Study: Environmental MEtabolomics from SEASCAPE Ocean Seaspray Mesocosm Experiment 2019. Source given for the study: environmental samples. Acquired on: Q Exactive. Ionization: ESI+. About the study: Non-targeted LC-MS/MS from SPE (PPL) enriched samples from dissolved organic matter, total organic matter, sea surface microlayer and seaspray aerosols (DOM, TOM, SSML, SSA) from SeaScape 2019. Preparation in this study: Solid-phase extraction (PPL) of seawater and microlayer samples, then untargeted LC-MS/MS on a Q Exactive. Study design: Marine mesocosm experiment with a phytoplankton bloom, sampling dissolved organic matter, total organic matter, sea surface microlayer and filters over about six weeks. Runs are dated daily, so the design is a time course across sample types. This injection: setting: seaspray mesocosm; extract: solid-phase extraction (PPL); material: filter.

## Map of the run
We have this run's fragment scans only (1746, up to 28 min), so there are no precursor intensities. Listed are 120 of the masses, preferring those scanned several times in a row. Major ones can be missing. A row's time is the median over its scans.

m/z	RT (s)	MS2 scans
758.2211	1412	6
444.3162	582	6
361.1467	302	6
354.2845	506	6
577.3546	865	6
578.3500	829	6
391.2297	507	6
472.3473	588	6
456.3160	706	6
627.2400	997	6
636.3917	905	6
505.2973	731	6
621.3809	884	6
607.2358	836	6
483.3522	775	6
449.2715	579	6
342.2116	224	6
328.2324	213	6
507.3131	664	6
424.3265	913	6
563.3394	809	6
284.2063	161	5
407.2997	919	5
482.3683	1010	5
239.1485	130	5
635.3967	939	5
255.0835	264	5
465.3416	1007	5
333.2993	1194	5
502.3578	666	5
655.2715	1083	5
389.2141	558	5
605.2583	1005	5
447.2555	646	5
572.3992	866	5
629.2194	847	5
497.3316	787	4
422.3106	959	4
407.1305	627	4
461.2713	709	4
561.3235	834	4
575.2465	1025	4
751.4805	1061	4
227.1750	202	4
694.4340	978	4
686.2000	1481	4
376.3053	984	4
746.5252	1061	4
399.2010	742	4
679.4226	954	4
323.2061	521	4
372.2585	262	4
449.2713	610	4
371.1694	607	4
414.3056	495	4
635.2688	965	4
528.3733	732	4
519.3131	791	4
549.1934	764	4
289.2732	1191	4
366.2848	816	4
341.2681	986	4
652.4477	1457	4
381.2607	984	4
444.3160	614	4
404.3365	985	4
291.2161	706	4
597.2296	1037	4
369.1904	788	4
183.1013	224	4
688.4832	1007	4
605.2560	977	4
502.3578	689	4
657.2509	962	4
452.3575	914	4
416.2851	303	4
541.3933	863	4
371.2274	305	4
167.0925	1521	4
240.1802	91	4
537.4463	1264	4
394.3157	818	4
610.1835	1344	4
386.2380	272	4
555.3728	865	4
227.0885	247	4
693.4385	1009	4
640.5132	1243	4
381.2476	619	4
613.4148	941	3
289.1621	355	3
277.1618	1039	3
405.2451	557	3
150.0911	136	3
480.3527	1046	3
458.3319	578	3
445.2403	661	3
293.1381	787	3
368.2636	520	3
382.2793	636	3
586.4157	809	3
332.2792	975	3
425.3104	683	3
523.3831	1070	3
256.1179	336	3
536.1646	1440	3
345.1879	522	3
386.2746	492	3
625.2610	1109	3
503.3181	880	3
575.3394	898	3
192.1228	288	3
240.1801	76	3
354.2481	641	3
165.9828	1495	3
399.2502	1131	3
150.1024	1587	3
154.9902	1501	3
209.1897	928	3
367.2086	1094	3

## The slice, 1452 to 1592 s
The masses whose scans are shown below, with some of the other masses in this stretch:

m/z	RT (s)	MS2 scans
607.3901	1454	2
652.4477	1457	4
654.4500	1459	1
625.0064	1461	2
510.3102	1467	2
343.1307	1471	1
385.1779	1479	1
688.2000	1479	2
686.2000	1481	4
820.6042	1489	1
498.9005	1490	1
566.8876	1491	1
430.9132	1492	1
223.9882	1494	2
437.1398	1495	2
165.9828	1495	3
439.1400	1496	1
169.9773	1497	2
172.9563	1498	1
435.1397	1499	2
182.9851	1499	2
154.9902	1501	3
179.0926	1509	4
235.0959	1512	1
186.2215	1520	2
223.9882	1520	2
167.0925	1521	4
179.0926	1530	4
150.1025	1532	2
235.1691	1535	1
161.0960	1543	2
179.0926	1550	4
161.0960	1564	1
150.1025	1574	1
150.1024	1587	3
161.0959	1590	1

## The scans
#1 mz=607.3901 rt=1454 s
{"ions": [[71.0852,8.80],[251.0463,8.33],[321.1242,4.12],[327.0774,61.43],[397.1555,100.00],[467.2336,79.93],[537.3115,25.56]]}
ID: Ion C38H56O4P+, likely [M+H]+ of C38H55O4P; structure open. (p = 0.96).
Peaks: m/z 71.0852 C5H11+ | m/z 251.0463 C12H12O4P+ | m/z 321.1242 C17H22O4P+ | m/z 327.0774 C18H16O4P+ | m/z 397.1555 C23H26O4P+ | m/z 467.2336 C28H36O4P+ | m/z 537.3115 C33H46O4P+
Structure candidates for C38H55O4P [M+H]+, most likely first: CCC(C)(C)c1ccc(OP(=O)(Oc2ccccc2)Oc2ccc(C(C)(C)CC)cc2C(C)(C)CC)c(C(C)(C)CC)c1 (in silico) 11% | CCC(C)(C)c1ccc(OP(=O)(Oc2ccc(C(C)(C)CC)cc2)Oc2ccc(C(C)(C)CC)cc2C(C)(C)CC)cc1 (in silico) 5% | not listed 84%

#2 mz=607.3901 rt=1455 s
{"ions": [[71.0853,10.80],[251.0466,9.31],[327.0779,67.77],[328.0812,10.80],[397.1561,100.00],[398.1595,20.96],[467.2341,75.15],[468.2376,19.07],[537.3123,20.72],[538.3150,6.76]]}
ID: Ion C38H56O4P+, likely [M+H]+ of C38H55O4P; structure open. (p = 0.94). Class: Organic phosphoric acids and derivatives.
Peaks: m/z 71.0853 C5H11+ | m/z 251.0466 C12H12O4P+ | m/z 327.0779 C18H16O4P+ | m/z 397.1561 C23H26O4P+ | m/z 467.2341 C28H36O4P+ | m/z 537.3123 C33H46O4P+
Structure candidates for C38H55O4P [M+H]+, most likely first: CCC(C)(C)c1ccc(OP(=O)(Oc2ccccc2)Oc2ccc(C(C)(C)CC)cc2C(C)(C)CC)c(C(C)(C)CC)c1 (in silico) 11% | CCC(C)(C)c1ccc(OP(=O)(Oc2ccc(C(C)(C)CC)cc2)Oc2ccc(C(C)(C)CC)cc2C(C)(C)CC)cc1 (in silico) 5% | not listed 84%

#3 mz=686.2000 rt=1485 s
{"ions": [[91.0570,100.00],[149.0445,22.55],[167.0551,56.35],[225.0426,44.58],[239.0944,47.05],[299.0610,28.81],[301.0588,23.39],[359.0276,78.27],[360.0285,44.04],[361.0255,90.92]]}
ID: Low-mass fragments fit 149.0445 C5H9O5+. No confident formula. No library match.

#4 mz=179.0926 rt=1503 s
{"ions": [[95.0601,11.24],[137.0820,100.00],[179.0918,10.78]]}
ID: The ion is C8H11N4O+. (p = 1.00).
Peaks: m/z 95.0601 C5H7N2+ | m/z 137.0820 C6H9N4+ | m/z 179.0918 C8H11N4O+ precursor

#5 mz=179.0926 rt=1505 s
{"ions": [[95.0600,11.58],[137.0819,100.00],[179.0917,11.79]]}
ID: The ion is C8H11N4O+. (p = 1.00).
Peaks: m/z 95.0600 C5H7N2+ | m/z 137.0819 C6H9N4+ | m/z 179.0917 C8H11N4O+ precursor

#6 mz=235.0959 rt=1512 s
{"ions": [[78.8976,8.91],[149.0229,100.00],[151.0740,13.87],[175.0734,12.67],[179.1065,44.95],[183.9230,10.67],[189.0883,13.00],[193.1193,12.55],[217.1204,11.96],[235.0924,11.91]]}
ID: The ion is C13H15O4+. (p = 0.95).
Peaks: m/z 149.0229 C8H5O3+ | m/z 179.1065 C11H15O2+

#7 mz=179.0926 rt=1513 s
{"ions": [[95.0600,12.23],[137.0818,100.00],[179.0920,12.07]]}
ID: The ion is C8H11N4O+. (p = 1.00).
Peaks: m/z 95.0600 C5H7N2+ | m/z 137.0818 C6H9N4+ | m/z 179.0920 C8H11N4O+ precursor

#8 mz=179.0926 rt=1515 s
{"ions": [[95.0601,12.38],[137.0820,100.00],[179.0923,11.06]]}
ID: The ion is C8H11N4O+. (p = 1.00).
Peaks: m/z 95.0601 C5H7N2+ | m/z 137.0820 C6H9N4+ | m/z 179.0923 C8H11N4O+ precursor

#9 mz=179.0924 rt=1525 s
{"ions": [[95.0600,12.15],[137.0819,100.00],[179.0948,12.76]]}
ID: The ion is C8H11N4O+. (p = 1.00).
Peaks: m/z 95.0600 C5H7N2+ | m/z 137.0819 C6H9N4+

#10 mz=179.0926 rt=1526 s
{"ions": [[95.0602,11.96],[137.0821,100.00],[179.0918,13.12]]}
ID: The ion is C8H11N4O+. (p = 1.00).
Peaks: m/z 95.0602 C5H7N2+ | m/z 137.0821 C6H9N4+ | m/z 179.0918 C8H11N4O+ precursor

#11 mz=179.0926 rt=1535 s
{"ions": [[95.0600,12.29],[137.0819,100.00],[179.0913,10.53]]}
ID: The ion is C8H11N4O+. (p = 1.00).
Peaks: m/z 95.0600 C5H7N2+ | m/z 137.0819 C6H9N4+ | m/z 179.0913 C8H11N4O+ precursor

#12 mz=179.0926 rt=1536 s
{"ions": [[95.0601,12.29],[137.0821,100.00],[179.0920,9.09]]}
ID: The ion is C8H11N4O+. (p = 1.00).
Peaks: m/z 95.0601 C5H7N2+ | m/z 137.0821 C6H9N4+ | m/z 179.0920 C8H11N4O+ precursor

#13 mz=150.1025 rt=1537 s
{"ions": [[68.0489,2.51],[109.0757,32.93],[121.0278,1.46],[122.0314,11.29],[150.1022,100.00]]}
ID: The ion is C8H12N3+. (p = 0.99).
Peaks: m/z 68.0489 C4H6N+ | m/z 109.0757 C6H9N2+ | m/z 150.1022 C8H12N3+ precursor

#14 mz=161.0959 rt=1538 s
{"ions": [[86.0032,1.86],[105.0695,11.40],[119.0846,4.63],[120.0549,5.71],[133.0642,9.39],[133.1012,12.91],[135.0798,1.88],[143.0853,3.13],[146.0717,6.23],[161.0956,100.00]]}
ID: The ion is C11H13O+. May be an in-source fragment. (p = 1.00).
Peaks: m/z 105.0695 C8H9+ | m/z 119.0846 C9H11+ | m/z 133.0642 C9H9O+ | m/z 133.1012 C10H13+ | m/z 135.0798 C9H11O+ | m/z 143.0853 C11H11+ | m/z 146.0717 C10H10O+• | m/z 161.0956 C11H13O+ precursor

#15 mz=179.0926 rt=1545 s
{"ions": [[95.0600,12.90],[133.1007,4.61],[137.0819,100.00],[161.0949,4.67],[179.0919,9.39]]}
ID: Ion C8H11N4O+, likely [M+H]+ of C8H10N4O; structure open. (p = 0.90).
Peaks: m/z 95.0600 C5H7N2+ | m/z 137.0819 C6H9N4+ | m/z 179.0919 C8H11N4O+ precursor

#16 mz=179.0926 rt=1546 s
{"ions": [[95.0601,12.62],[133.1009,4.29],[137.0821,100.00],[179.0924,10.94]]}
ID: The ion is C8H11N4O+. (p = 1.00).
Peaks: m/z 95.0601 C5H7N2+ | m/z 137.0821 C6H9N4+ | m/z 179.0924 C8H11N4O+ precursor

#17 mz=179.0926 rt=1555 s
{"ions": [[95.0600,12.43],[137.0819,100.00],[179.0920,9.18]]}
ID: The ion is C8H11N4O+. (p = 1.00).
Peaks: m/z 95.0600 C5H7N2+ | m/z 137.0819 C6H9N4+ | m/z 179.0920 C8H11N4O+ precursor

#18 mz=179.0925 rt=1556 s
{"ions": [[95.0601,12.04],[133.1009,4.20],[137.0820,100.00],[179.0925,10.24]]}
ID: Ion C8H11N4O+, likely [M+H]+ of C8H10N4O; structure open. (p = 0.90).
Peaks: m/z 95.0601 C5H7N2+ | m/z 137.0820 C6H9N4+ | m/z 179.0925 C8H11N4O+ precursor

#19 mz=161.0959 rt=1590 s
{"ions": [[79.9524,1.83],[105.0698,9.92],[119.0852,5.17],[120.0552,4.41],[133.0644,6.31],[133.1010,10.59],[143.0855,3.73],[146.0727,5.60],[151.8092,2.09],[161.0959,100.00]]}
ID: The ion is C11H13O+. (p = 1.00).
Peaks: m/z 105.0698 C8H9+ | m/z 119.0852 C9H11+ | m/z 133.0644 C9H9O+ | m/z 133.1010 C10H13+ | m/z 143.0855 C11H11+ | m/z 146.0727 C10H10O+• | m/z 161.0959 C11H13O+ precursor

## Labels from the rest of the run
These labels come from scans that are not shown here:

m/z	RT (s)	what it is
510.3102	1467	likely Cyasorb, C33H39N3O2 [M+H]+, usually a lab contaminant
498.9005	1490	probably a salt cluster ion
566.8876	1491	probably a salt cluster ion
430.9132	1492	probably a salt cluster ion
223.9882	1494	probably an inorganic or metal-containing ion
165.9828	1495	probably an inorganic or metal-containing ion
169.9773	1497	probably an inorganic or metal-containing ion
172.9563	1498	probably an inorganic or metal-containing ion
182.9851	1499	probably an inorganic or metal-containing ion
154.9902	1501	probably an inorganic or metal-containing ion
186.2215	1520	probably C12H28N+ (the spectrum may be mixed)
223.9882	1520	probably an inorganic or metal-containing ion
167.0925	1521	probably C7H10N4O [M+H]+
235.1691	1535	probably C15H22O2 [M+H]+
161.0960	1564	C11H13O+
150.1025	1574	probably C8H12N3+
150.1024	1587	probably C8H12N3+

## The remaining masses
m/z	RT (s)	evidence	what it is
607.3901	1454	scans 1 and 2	probably C38H55O4P [M+H]+
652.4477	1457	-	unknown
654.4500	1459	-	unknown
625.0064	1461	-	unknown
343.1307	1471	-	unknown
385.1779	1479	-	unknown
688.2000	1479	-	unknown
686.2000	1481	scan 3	unknown
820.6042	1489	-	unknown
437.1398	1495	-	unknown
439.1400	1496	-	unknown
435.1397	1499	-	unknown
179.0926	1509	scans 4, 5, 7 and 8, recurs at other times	C8H11N4O+ (perhaps background, or a peak's tail)
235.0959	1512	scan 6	C13H15O4+
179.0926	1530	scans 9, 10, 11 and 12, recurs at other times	C8H11N4O+ (perhaps background, or a peak's tail)
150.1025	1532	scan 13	C8H12N3+
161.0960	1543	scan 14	C11H13O+
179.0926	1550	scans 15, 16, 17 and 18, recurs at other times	probably C8H10N4O [M+H]+ (perhaps background, or a peak's tail)
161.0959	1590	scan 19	C11H13O+